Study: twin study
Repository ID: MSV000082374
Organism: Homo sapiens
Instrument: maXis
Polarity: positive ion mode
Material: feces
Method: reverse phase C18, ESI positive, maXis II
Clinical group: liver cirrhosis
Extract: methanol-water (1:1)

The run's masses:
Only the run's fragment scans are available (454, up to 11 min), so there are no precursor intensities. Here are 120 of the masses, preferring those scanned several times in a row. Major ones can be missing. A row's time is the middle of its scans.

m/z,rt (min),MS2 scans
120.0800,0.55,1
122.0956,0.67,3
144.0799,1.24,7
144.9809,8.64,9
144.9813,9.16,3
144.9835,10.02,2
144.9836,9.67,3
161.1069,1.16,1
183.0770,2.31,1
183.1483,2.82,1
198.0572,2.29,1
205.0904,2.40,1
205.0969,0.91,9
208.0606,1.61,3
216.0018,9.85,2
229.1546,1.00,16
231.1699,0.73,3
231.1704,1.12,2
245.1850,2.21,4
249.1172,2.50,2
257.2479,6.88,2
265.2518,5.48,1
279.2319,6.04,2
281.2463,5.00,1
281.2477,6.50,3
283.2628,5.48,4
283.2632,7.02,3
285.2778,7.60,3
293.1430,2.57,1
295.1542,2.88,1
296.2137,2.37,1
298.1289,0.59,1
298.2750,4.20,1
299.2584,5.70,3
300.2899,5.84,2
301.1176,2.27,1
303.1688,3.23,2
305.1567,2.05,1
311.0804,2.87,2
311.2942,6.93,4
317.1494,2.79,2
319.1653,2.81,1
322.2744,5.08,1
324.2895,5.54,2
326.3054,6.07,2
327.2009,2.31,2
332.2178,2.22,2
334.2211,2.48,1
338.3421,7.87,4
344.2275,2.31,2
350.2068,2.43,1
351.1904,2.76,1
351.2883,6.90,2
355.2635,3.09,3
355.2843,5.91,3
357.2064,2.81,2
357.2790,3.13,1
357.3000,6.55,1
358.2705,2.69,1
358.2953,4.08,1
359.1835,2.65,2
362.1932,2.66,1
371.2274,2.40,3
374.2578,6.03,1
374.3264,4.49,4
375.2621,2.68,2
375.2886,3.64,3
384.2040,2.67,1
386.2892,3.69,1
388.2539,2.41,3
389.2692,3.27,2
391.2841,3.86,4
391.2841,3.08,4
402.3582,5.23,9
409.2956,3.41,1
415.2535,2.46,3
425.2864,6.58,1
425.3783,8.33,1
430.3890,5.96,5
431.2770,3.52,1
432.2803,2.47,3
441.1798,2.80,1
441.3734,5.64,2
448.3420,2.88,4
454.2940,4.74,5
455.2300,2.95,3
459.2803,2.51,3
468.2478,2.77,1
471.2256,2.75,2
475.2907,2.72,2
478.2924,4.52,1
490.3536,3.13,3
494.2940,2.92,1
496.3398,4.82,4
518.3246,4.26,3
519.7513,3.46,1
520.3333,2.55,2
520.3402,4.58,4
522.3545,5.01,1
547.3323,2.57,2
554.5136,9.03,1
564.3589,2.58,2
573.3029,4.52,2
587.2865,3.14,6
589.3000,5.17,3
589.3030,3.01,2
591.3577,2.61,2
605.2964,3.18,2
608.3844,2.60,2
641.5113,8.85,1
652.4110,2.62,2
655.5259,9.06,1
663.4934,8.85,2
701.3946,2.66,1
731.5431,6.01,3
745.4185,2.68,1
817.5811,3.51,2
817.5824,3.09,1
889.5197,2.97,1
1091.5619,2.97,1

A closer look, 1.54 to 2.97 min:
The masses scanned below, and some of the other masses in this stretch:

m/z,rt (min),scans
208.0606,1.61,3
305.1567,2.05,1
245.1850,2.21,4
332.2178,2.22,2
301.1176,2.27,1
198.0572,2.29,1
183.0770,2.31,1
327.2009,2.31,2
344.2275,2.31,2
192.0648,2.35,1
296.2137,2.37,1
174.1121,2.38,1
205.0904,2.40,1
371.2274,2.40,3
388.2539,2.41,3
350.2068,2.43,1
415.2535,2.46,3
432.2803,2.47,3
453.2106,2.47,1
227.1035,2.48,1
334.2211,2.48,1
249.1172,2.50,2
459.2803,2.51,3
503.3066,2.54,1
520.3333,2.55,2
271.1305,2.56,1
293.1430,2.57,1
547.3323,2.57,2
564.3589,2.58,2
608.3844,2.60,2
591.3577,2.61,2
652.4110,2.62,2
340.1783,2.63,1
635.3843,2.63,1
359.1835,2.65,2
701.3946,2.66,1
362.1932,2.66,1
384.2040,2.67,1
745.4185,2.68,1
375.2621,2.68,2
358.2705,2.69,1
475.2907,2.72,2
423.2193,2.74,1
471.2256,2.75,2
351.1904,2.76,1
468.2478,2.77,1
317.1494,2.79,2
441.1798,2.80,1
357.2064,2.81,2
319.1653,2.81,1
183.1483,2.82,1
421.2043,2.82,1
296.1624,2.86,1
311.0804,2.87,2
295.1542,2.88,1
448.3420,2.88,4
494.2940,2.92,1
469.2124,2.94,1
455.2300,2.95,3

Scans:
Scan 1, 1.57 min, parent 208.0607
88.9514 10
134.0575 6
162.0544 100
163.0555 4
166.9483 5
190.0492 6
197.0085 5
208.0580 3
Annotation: Ion C10H10NO4+, likely [M+H]+ of C10H9NO4; structure open. (p = 0.95).
Ranked candidates for C10H9NO4 [M+H]+: 2-(6-hydroxy-2-oxo-1,3-dihydroindol-3-yl)acetic acid, O=C(O)CC1C(=O)Nc2cc(O)ccc21 0.08 | 2-(7-hydroxy-2-oxo-1,3-dihydroindol-3-yl)acetic acid, O=C(O)CC1C(=O)Nc2c(O)cccc21 0.07 | 2-(5-hydroxy-2-oxo-1,3-dihydroindol-3-yl)acetic acid, O=C(O)CC1C(=O)Nc2ccc(O)cc21 (in silico) 0.05 | none of these 0.80
Peak formulas, by exact mass: m/z 162.0544 C9H8NO2+ | m/z 190.0492 C10H8NO3+ | m/z 208.0580 precursor

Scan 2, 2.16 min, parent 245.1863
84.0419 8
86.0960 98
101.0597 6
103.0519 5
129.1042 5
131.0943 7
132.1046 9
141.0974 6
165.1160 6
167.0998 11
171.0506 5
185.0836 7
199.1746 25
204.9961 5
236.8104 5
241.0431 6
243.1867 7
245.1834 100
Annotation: Ion C12H25N2O3+, likely [M+H]+ of C12H24N2O3; structure open. (p = 0.90).
Ranked candidates for C12H24N2O3 [M+H]+: Leucylleucine, CC(C)CC(N)C(=O)NC(CC(C)C)C(=O)O 0.17 | H-Leu-Ile-OH, CCC(C)C(NC(=O)C(N)CC(C)C)C(=O)O 0.11 | H-Ile-Leu-OH, CCC(C)C(N)C(=O)NC(CC(C)C)C(=O)O 0.06 | 2-(2-aminohexanoylamino)-4-methylpentanoic acid, CCCCC(N)C(=O)NC(CC(C)C)C(=O)O 0.04 | Isoleucylisoleucine, CCC(C)C(N)C(=O)NC(C(=O)O)C(C)CC 0.04 | none of these 0.58
Peak formulas, by exact mass: m/z 86.0960 C5H12N+ | m/z 101.0597 C5H9O2+ | m/z 245.1834 precursor

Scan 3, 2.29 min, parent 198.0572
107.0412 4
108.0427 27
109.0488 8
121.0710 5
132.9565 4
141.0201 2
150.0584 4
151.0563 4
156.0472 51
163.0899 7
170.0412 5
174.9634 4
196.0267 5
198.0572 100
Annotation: Best ion formula, uncertain: C9H12NO2S+. The call may need more than this one scan. (p = 0.82).
Peak formulas, by exact mass: m/z 108.0427 C6H6NO+ | m/z 156.0472 C7H10NOS+ | m/z 198.0572 precursor

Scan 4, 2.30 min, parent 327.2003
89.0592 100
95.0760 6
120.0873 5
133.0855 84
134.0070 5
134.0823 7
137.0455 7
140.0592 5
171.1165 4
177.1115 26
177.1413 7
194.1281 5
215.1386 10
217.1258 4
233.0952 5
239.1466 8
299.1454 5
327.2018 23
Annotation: C14H30O8, seen as [M+H]+; assigned to heptaethylene glycol, OCCOCCOCCOCCOCCOCCOCCO. (p = 0.91). Likely class: Organooxygen compounds.
Ranked candidates for C14H30O8 [M+H]+: heptaethylene glycol, OCCOCCOCCOCCOCCOCCOCCO 0.91 | none of these 0.09
Peak formulas, by exact mass: m/z 89.0592 C4H9O2+ | m/z 133.0855 C6H13O3+ | m/z 171.1165 C13H15+ | m/z 177.1115 C8H17O4+ | m/z 239.1466 C10H23O6+ | m/z 327.2018 precursor

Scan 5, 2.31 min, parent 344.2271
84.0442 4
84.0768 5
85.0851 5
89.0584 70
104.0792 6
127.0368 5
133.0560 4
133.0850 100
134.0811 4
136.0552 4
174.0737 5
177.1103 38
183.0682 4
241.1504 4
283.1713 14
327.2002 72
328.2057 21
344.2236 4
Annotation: Elutes with scan 4, and the two masses fit one molecule, C14H30O8, as [M+H]+ there and [M+NH4]+ here. C14H30O8, seen as [M+NH4]+; assigned to heptaethylene glycol, OCCOCCOCCOCCOCCOCCOCCO. (p = 0.92).
Ranked candidates for C14H30O8 [M+NH4]+: heptaethylene glycol, OCCOCCOCCOCCOCCOCCOCCO 0.92 | none of these 0.08
Peak formulas, by exact mass: m/z 89.0584 C4H9O2+ | m/z 133.0850 C6H13O3+ | m/z 177.1103 C8H17O4+ | m/z 327.2002 C14H31O8+ | m/z 344.2236 precursor

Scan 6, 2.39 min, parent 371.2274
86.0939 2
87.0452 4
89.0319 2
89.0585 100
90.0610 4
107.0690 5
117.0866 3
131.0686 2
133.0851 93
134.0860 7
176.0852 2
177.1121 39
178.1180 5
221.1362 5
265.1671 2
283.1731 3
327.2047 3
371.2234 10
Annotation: C16H34O9, seen as [M+H]+; assigned to Octaethylene glycol, OCCOCCOCCOCCOCCOCCOCCOCCO. (p = 0.90).
Ranked candidates for C16H34O9 [M+H]+: Octaethylene glycol, OCCOCCOCCOCCOCCOCCOCCOCCO 0.90 | none of these 0.10
Peak formulas, by exact mass: m/z 89.0585 C4H9O2+ | m/z 107.0690 C4H11O3+ | m/z 133.0851 C6H13O3+ | m/z 221.1362 C10H21O5+ | m/z 371.2234 precursor

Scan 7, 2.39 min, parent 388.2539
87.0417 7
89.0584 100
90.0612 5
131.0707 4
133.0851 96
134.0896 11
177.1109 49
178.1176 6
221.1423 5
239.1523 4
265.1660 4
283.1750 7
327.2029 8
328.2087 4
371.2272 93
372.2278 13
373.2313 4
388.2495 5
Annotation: Elutes with scan 6, and together they fit one molecule, C16H34O9, as [M+H]+ there and [M+NH4]+ here. C16H34O9, seen as [M+NH4]+; assigned to Octaethylene glycol, OCCOCCOCCOCCOCCOCCOCCOCCO. (p = 0.90).
Ranked candidates for C16H34O9 [M+NH4]+: Octaethylene glycol, OCCOCCOCCOCCOCCOCCOCCOCCO 0.90 | none of these 0.10
Peak formulas, by exact mass: m/z 89.0584 C4H9O2+ | m/z 133.0851 C6H13O3+ | m/z 177.1109 C8H17O4+ | m/z 371.2272 C16H35O9+ | m/z 388.2495 precursor

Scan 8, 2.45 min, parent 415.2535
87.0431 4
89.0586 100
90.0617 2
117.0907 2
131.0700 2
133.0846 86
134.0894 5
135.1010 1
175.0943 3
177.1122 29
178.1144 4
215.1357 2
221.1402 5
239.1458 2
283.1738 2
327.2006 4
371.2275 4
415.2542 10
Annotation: Level 2: Nonaethylene glycol | C18H38O10 | [M+H]+ | OCCOCCOCCOCCOCCOCCOCCOCCOCCO.
Peak formulas, by exact mass: m/z 87.0431 C4H7O2+ | m/z 89.0586 C4H9O2+ | m/z 131.0700 C6H11O3+ | m/z 133.0846 C6H13O3+ | m/z 283.1738 C12H27O7+ | m/z 327.2006 C14H31O8+ | m/z 415.2542 precursor

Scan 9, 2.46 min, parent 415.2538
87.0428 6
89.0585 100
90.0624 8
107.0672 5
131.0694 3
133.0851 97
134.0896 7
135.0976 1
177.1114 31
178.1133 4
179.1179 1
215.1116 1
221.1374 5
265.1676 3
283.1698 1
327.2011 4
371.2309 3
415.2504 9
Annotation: Neutral formula C18H38O10 ([M+H]+); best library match Nonaethylene glycol, SMILES OCCOCCOCCOCCOCCOCCOCCOCCOCCO. A positional isomer or stereoisomer could give the same spectrum.
Peak formulas, by exact mass: m/z 87.0428 C4H7O2+ | m/z 89.0585 C4H9O2+ | m/z 131.0694 C6H11O3+ | m/z 133.0851 C6H13O3+ | m/z 177.1114 C8H17O4+ | m/z 221.1374 C10H21O5+ | m/z 327.2011 C14H31O8+ | m/z 415.2504 precursor

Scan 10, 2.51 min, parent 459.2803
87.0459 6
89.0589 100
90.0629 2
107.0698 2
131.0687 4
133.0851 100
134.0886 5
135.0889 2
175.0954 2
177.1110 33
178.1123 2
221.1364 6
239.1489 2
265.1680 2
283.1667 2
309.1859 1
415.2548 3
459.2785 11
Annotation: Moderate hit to decaethylene glycol, OCCOCCOCCOCCOCCOCCOCCOCCOCCOCCO; C20H42O11 as [M+H]+. The formula is firmer than the structure.
Peak formulas, by exact mass: m/z 89.0589 C4H9O2+ | m/z 107.0698 C4H11O3+ | m/z 131.0687 C6H11O3+ | m/z 133.0851 C6H13O3+ | m/z 175.0954 C8H15O4+ | m/z 177.1110 C8H17O4+ | m/z 221.1364 C10H21O5+ | m/z 459.2785 precursor

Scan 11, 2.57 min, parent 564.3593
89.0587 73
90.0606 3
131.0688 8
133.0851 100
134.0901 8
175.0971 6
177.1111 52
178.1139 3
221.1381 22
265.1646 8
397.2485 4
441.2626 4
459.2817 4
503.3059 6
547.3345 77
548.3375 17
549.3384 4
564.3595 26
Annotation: C24H50O13, seen as [M+NH4]+; assigned to dodecaethylene glycol, OCCOCCOCCOCCOCCOCCOCCOCCOCCOCCOCCOCCO. (p = 0.97).
Ranked candidates for C24H50O13 [M+NH4]+: dodecaethylene glycol, OCCOCCOCCOCCOCCOCCOCCOCCOCCOCCOCCOCCO 0.97 | none of these 0.03
Peak formulas, by exact mass: m/z 89.0587 C4H9O2+ | m/z 131.0688 C6H11O3+ | m/z 133.0851 C6H13O3+ | m/z 177.1111 C8H17O4+ | m/z 221.1381 C10H21O5+ | m/z 503.3059 C22H47O12+ | m/z 564.3595 precursor

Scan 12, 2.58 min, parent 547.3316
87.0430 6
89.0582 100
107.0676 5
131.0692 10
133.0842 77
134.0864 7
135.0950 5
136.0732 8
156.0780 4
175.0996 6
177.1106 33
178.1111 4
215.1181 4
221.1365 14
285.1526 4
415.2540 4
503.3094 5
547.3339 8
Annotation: Elutes with scan 11, and the two masses fit one molecule, C24H50O13, as [M+NH4]+ there and [M+H]+ here. [M+H]+ of C24H50O13, probably dodecaethylene glycol, OCCOCCOCCOCCOCCOCCOCCOCCOCCOCCOCCOCCO. This scan alone may not settle the call. (p = 0.77).
Ranked candidates for C24H50O13 [M+H]+: dodecaethylene glycol, OCCOCCOCCOCCOCCOCCOCCOCCOCCOCCOCCOCCO 0.77 | OCCOCCOCCOCCOCCOCCCCOCCOCCOCCOCCOCCOO 0.05 | none of these 0.18
Peak formulas, by exact mass: m/z 87.0430 C4H7O2+ | m/z 89.0582 C4H9O2+ | m/z 131.0692 C6H11O3+ | m/z 133.0842 C6H13O3+ | m/z 177.1106 C8H17O4+ | m/z 221.1365 C10H21O5+ | m/z 547.3339 precursor

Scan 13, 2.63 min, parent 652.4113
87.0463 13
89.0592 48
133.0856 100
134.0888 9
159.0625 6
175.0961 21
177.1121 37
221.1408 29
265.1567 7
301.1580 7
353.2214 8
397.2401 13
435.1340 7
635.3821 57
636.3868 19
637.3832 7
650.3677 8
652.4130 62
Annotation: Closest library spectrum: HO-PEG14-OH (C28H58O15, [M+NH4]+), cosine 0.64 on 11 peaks; too weak to name it. Precursor loses NH3 to 635.3821. Small ions: 133.0856 C6H13O3+, 89.0592 C4H9O2+. Possible markers: 133.0856 (polyethylene glycol unit), 89.0592 (polyethylene glycol unit).

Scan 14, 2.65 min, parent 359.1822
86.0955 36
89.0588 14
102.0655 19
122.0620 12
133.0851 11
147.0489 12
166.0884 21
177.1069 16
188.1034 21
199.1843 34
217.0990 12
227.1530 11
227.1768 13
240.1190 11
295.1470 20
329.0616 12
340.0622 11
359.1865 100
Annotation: Small ions: 102.0655 C3H8N3O+, 89.0588 C4H9O2+, 86.0955 C5H12N+. Possible markers: 89.0588 (polyethylene glycol unit), 86.0955 (leucine or isoleucine immonium).

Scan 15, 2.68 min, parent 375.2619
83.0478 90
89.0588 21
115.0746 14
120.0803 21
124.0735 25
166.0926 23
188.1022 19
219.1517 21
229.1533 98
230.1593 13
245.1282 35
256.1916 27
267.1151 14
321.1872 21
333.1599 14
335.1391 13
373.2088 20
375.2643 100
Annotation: Small ions: 120.0803 C8H10N+, 89.0588 C4H9O2+. Possible markers: 120.0803 (phenylalanine immonium), 89.0588 (polyethylene glycol unit).

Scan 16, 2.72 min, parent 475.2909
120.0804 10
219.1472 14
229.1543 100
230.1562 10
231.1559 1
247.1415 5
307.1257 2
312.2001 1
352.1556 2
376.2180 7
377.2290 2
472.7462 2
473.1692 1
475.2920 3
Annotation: Ion C25H39N4O5+, likely [M+H]+ of C25H38N4O5; structure open. (p = 0.99).
Ranked candidates for C25H38N4O5 [M+H]+: CCC(C)C(NC(=O)C1CCCN1C(=O)C(Cc1ccccc1)NC(=O)C(N)C(C)C)C(=O)O (in silico) 0.12 | CC(C)CC(NC(=O)C1CCCN1C(=O)C(Cc1ccccc1)NC(=O)C(N)C(C)C)C(=O)O (in silico) 0.05 | none of these 0.83
Peak formulas, by exact mass: m/z 120.0804 C8H10N+ | m/z 219.1472 C13H19N2O+ | m/z 229.1543 C11H21N2O3+ | m/z 247.1415 C14H19N2O2+ | m/z 475.2920 precursor

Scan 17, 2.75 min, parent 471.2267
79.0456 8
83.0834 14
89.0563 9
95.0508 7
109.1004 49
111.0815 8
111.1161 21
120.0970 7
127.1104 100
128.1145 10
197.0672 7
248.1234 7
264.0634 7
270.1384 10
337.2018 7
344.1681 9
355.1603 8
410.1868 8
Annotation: Small ions: 111.1161 C8H15+, 109.1004 C8H13+.

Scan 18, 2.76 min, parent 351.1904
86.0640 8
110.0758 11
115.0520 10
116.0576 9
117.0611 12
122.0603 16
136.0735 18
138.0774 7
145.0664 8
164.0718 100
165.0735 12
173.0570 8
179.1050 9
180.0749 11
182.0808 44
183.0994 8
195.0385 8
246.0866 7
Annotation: Best ion formula, uncertain: C18H27N2O5+.

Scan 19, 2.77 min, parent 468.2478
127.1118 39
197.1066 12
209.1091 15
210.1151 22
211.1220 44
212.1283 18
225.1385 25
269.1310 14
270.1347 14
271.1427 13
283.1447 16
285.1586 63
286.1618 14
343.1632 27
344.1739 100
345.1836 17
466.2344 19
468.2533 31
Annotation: Best ion formula, uncertain: C26H34N3O5+. May be an in-source fragment. (p = 0.61).
Peak formulas, by exact mass: m/z 127.1118 C8H15O+ | m/z 197.1066 C13H13N2+ | m/z 211.1220 C14H15N2+ | m/z 212.1283 C14H16N2+• | m/z 270.1347 C16H18N2O2+• | m/z 271.1427 C16H19N2O2+ | m/z 285.1586 C17H21N2O2+ | m/z 343.1632 C19H23N2O4+ | m/z 344.1739 C24H24O2+• | m/z 345.1836 C24H25O2+

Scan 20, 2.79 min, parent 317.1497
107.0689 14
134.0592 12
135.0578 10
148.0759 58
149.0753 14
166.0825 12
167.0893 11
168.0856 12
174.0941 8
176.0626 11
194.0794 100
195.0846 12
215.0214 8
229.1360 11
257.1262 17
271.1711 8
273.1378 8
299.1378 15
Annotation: Best ion formula, uncertain: C17H21N2O4+. (p = 0.54).
Peak formulas, by exact mass: m/z 107.0689 C4H11O3+ | m/z 134.0592 C8H8NO+ | m/z 194.0794 C10H12NO3+ | m/z 257.1262 C15H17N2O2+ | m/z 299.1378 C17H19N2O3+

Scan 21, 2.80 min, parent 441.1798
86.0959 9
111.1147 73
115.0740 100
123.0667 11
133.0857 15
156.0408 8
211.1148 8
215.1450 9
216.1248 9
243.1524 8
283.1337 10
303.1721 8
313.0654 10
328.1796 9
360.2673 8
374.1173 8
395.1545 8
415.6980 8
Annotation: Small ions: 133.0857 C6H13O3+, 86.0959 C5H12N+. Possible markers: 133.0857 (polyethylene glycol unit).

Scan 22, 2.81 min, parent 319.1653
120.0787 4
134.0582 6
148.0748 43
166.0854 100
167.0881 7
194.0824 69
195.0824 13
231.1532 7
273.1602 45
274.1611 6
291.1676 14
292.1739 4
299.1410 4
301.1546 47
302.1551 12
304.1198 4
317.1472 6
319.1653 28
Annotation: Composition C17H23N2O4+; not identified further. This scan alone may not settle the call.

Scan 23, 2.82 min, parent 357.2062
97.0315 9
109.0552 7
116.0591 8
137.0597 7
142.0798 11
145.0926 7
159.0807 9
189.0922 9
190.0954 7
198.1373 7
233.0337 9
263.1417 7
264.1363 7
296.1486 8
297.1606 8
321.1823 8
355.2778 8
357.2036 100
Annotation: Best ion formula, uncertain: C22H29O4+.

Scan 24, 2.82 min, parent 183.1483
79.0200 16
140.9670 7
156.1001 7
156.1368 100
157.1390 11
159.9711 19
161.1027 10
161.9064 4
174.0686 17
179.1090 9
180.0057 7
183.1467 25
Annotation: Ion C10H19N2O+, likely [M+H]+ of C10H18N2O; structure open. This scan alone may not settle the call. (p = 0.75).
Peak formulas, by exact mass: m/z 156.1368 C9H18NO+ | m/z 183.1467 precursor

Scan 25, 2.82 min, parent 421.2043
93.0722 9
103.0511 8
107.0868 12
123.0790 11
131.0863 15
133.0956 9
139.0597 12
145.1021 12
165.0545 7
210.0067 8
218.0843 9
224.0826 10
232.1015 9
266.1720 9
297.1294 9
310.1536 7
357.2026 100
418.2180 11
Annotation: Small ions: 133.0956 C5H13N2O2+.

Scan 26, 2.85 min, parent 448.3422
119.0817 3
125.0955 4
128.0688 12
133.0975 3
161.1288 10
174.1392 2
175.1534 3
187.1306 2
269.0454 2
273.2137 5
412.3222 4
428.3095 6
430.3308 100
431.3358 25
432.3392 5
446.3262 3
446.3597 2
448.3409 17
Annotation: Composition C27H46NO4+; not identified further. This scan alone may not settle the call. (p = 0.98).
Peak formulas, by exact mass: m/z 430.3308 C27H44NO3+ | m/z 448.3409 precursor

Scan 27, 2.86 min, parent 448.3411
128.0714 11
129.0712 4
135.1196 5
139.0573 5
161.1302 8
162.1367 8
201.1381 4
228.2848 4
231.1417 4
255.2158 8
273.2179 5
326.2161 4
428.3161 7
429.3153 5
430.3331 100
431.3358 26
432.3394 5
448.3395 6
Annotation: Best ion formula, uncertain: C27H46NO4+.

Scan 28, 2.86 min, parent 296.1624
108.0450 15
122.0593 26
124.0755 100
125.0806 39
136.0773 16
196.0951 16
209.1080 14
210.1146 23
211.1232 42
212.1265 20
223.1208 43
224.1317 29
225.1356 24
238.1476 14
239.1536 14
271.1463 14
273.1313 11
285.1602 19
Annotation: Small ions: 124.0755 C7H10NO+.

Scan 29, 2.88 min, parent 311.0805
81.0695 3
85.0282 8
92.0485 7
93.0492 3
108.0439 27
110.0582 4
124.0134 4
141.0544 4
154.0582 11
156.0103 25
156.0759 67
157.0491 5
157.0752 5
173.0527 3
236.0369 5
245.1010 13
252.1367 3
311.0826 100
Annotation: [M+H]+ of C12H14N4O4S. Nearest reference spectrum Sulfadimethoxine, COc1cc(NS(=O)(=O)c2ccc(N)cc2)nc(OC)n1; the fit is partial, so an isomer is as likely. Ambiguous: Sulfadoxine (COc1ncnc(NS(=O)(=O)c2ccc(N)cc2)c1OC) fits too.
Peak formulas, by exact mass: m/z 92.0485 C6H6N+ | m/z 108.0439 C6H6NO+ | m/z 141.0544 C7H9O3+ | m/z 156.0103 C6H6NO2S+ | m/z 156.0759 C6H10N3O2+ | m/z 245.1010 C12H13N4O2+ | m/z 311.0826 precursor

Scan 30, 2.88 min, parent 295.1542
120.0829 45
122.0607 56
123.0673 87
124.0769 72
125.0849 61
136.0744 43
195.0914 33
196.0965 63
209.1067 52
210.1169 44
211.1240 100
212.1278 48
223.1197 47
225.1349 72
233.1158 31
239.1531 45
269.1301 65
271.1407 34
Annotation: Not annotated.

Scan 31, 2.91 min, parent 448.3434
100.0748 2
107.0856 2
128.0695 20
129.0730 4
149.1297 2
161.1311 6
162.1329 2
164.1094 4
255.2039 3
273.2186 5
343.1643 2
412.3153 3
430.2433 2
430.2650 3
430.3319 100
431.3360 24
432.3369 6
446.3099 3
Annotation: Composition C27H46NO4+; not identified further. This scan alone may not settle the call.

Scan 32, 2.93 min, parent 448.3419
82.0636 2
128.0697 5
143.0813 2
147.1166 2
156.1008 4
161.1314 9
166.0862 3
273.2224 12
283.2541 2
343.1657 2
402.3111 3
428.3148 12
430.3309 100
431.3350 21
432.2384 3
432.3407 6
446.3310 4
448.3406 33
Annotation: Composition C27H46NO4+; not identified further. (p = 1.00).
Peak formulas, by exact mass: m/z 128.0697 C6H10NO2+ | m/z 161.1314 C12H17+ | m/z 430.3309 C27H44NO3+ | m/z 448.3406 precursor

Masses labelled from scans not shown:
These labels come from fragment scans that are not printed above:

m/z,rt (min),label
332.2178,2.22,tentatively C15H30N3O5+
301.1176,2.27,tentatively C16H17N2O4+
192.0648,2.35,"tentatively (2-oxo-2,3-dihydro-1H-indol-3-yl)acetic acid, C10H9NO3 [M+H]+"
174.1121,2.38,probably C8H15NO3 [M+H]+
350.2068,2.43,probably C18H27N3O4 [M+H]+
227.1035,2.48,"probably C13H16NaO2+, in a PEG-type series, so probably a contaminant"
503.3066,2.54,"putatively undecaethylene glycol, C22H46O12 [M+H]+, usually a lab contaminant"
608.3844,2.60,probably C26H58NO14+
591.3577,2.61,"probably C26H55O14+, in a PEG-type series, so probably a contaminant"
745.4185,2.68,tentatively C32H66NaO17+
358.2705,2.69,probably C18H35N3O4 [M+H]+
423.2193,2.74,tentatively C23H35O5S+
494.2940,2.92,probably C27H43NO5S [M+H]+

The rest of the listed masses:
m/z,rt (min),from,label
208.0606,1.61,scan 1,probably C10H9NO4 [M+H]+
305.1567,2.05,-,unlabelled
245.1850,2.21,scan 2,probably C12H24N2O3 [M+H]+
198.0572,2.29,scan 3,tentatively C9H12NO2S+
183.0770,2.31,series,"probably an ethoxylated polymer, one of a series with steps of C2H4O"
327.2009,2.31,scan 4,"heptaethylene glycol, C14H30O8 [M+H]+, usually a lab contaminant"
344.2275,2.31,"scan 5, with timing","probably [M+NH4]+ of the molecule that gives 327.2009 (heptaethylene glycol), usually a lab contaminant"
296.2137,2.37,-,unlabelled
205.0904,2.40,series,"probably an ethoxylated polymer, one of a series with steps of C2H4O"
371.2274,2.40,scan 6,"Octaethylene glycol, C16H34O9 [M+H]+, usually a lab contaminant"
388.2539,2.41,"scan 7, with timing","probably [M+NH4]+ of the molecule that gives 371.2274 (Octaethylene glycol), usually a lab contaminant"
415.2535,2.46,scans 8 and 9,"putatively Nonaethylene glycol, C18H38O10 [M+H]+, usually a lab contaminant"
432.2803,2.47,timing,"probably [M+NH4]+ of the molecule that gives 415.2535 (putatively Nonaethylene glycol), usually a lab contaminant"
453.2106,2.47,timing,"probably [M+K]+ of the molecule that gives 415.2535 (putatively Nonaethylene glycol), usually a lab contaminant"
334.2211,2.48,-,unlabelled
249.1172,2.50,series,"probably an ethoxylated polymer, one of a series with steps of C2H4O"
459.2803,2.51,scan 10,"tentatively decaethylene glycol or an isomer, C20H42O11 [M+H]+, usually a lab contaminant"
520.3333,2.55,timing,"probably [M+NH4]+ of the molecule that gives 503.3066 (putatively undecaethylene glycol), usually a lab contaminant"
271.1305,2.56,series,"probably an ethoxylated polymer, one of a series with steps of C2H4O"
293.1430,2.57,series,"probably an ethoxylated polymer, one of a series with steps of C2H4O"
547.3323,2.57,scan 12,"likely dodecaethylene glycol, C24H50O13 [M+H]+, usually a lab contaminant"
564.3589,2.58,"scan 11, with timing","probably [M+NH4]+ of the molecule that gives 547.3323 (likely dodecaethylene glycol), usually a lab contaminant"
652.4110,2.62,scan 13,unlabelled
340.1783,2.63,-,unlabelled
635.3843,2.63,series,"probably an ethoxylated polymer, one of a series with steps of C2H4O"
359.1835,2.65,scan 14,unlabelled
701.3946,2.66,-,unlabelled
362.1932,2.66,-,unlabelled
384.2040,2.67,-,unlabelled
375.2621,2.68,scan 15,unlabelled
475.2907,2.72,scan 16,probably C25H38N4O5 [M+H]+
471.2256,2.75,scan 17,unlabelled
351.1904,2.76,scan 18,tentatively C18H27N2O5+
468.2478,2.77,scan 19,tentatively C26H34N3O5+
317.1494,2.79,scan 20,tentatively C17H21N2O4+
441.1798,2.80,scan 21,unlabelled
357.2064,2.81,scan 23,tentatively C22H29O4+
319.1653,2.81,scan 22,probably C17H23N2O4+
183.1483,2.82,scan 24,probably C10H18N2O [M+H]+
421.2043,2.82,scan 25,unlabelled
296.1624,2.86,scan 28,unlabelled
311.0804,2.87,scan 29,"tentatively Sulfadimethoxine or an isomer, C12H14N4O4S [M+H]+, often an added standard"
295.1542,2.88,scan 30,unlabelled
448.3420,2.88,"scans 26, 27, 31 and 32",probably C27H46NO4+
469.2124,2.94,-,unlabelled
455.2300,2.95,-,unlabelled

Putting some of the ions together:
- At 2.31 min, 2 masses probably come from one molecule, heptaethylene glycol (C14H30O8), usually a lab contaminant: 327.2009 [M+H]+ and 344.2275 [M+NH4]+.
- At 2.40 min, 2 masses probably come from one molecule, Octaethylene glycol (C16H34O9), usually a lab contaminant: 371.2274 [M+H]+ and 388.2539 [M+NH4]+.
- At 2.46 min, 3 masses probably come from one molecule, putatively Nonaethylene glycol (C18H38O10), usually a lab contaminant: 415.2535 [M+H]+, 432.2803 [M+NH4]+ and 453.2106 [M+K]+.
- At 2.54 min, 2 masses probably come from one molecule, putatively undecaethylene glycol (C22H46O12), usually a lab contaminant: 503.3066 [M+H]+ and 520.3333 [M+NH4]+.
- At 2.57 min, 2 masses probably come from one molecule, likely dodecaethylene glycol (C24H50O13), usually a lab contaminant: 547.3323 [M+H]+ and 564.3589 [M+NH4]+.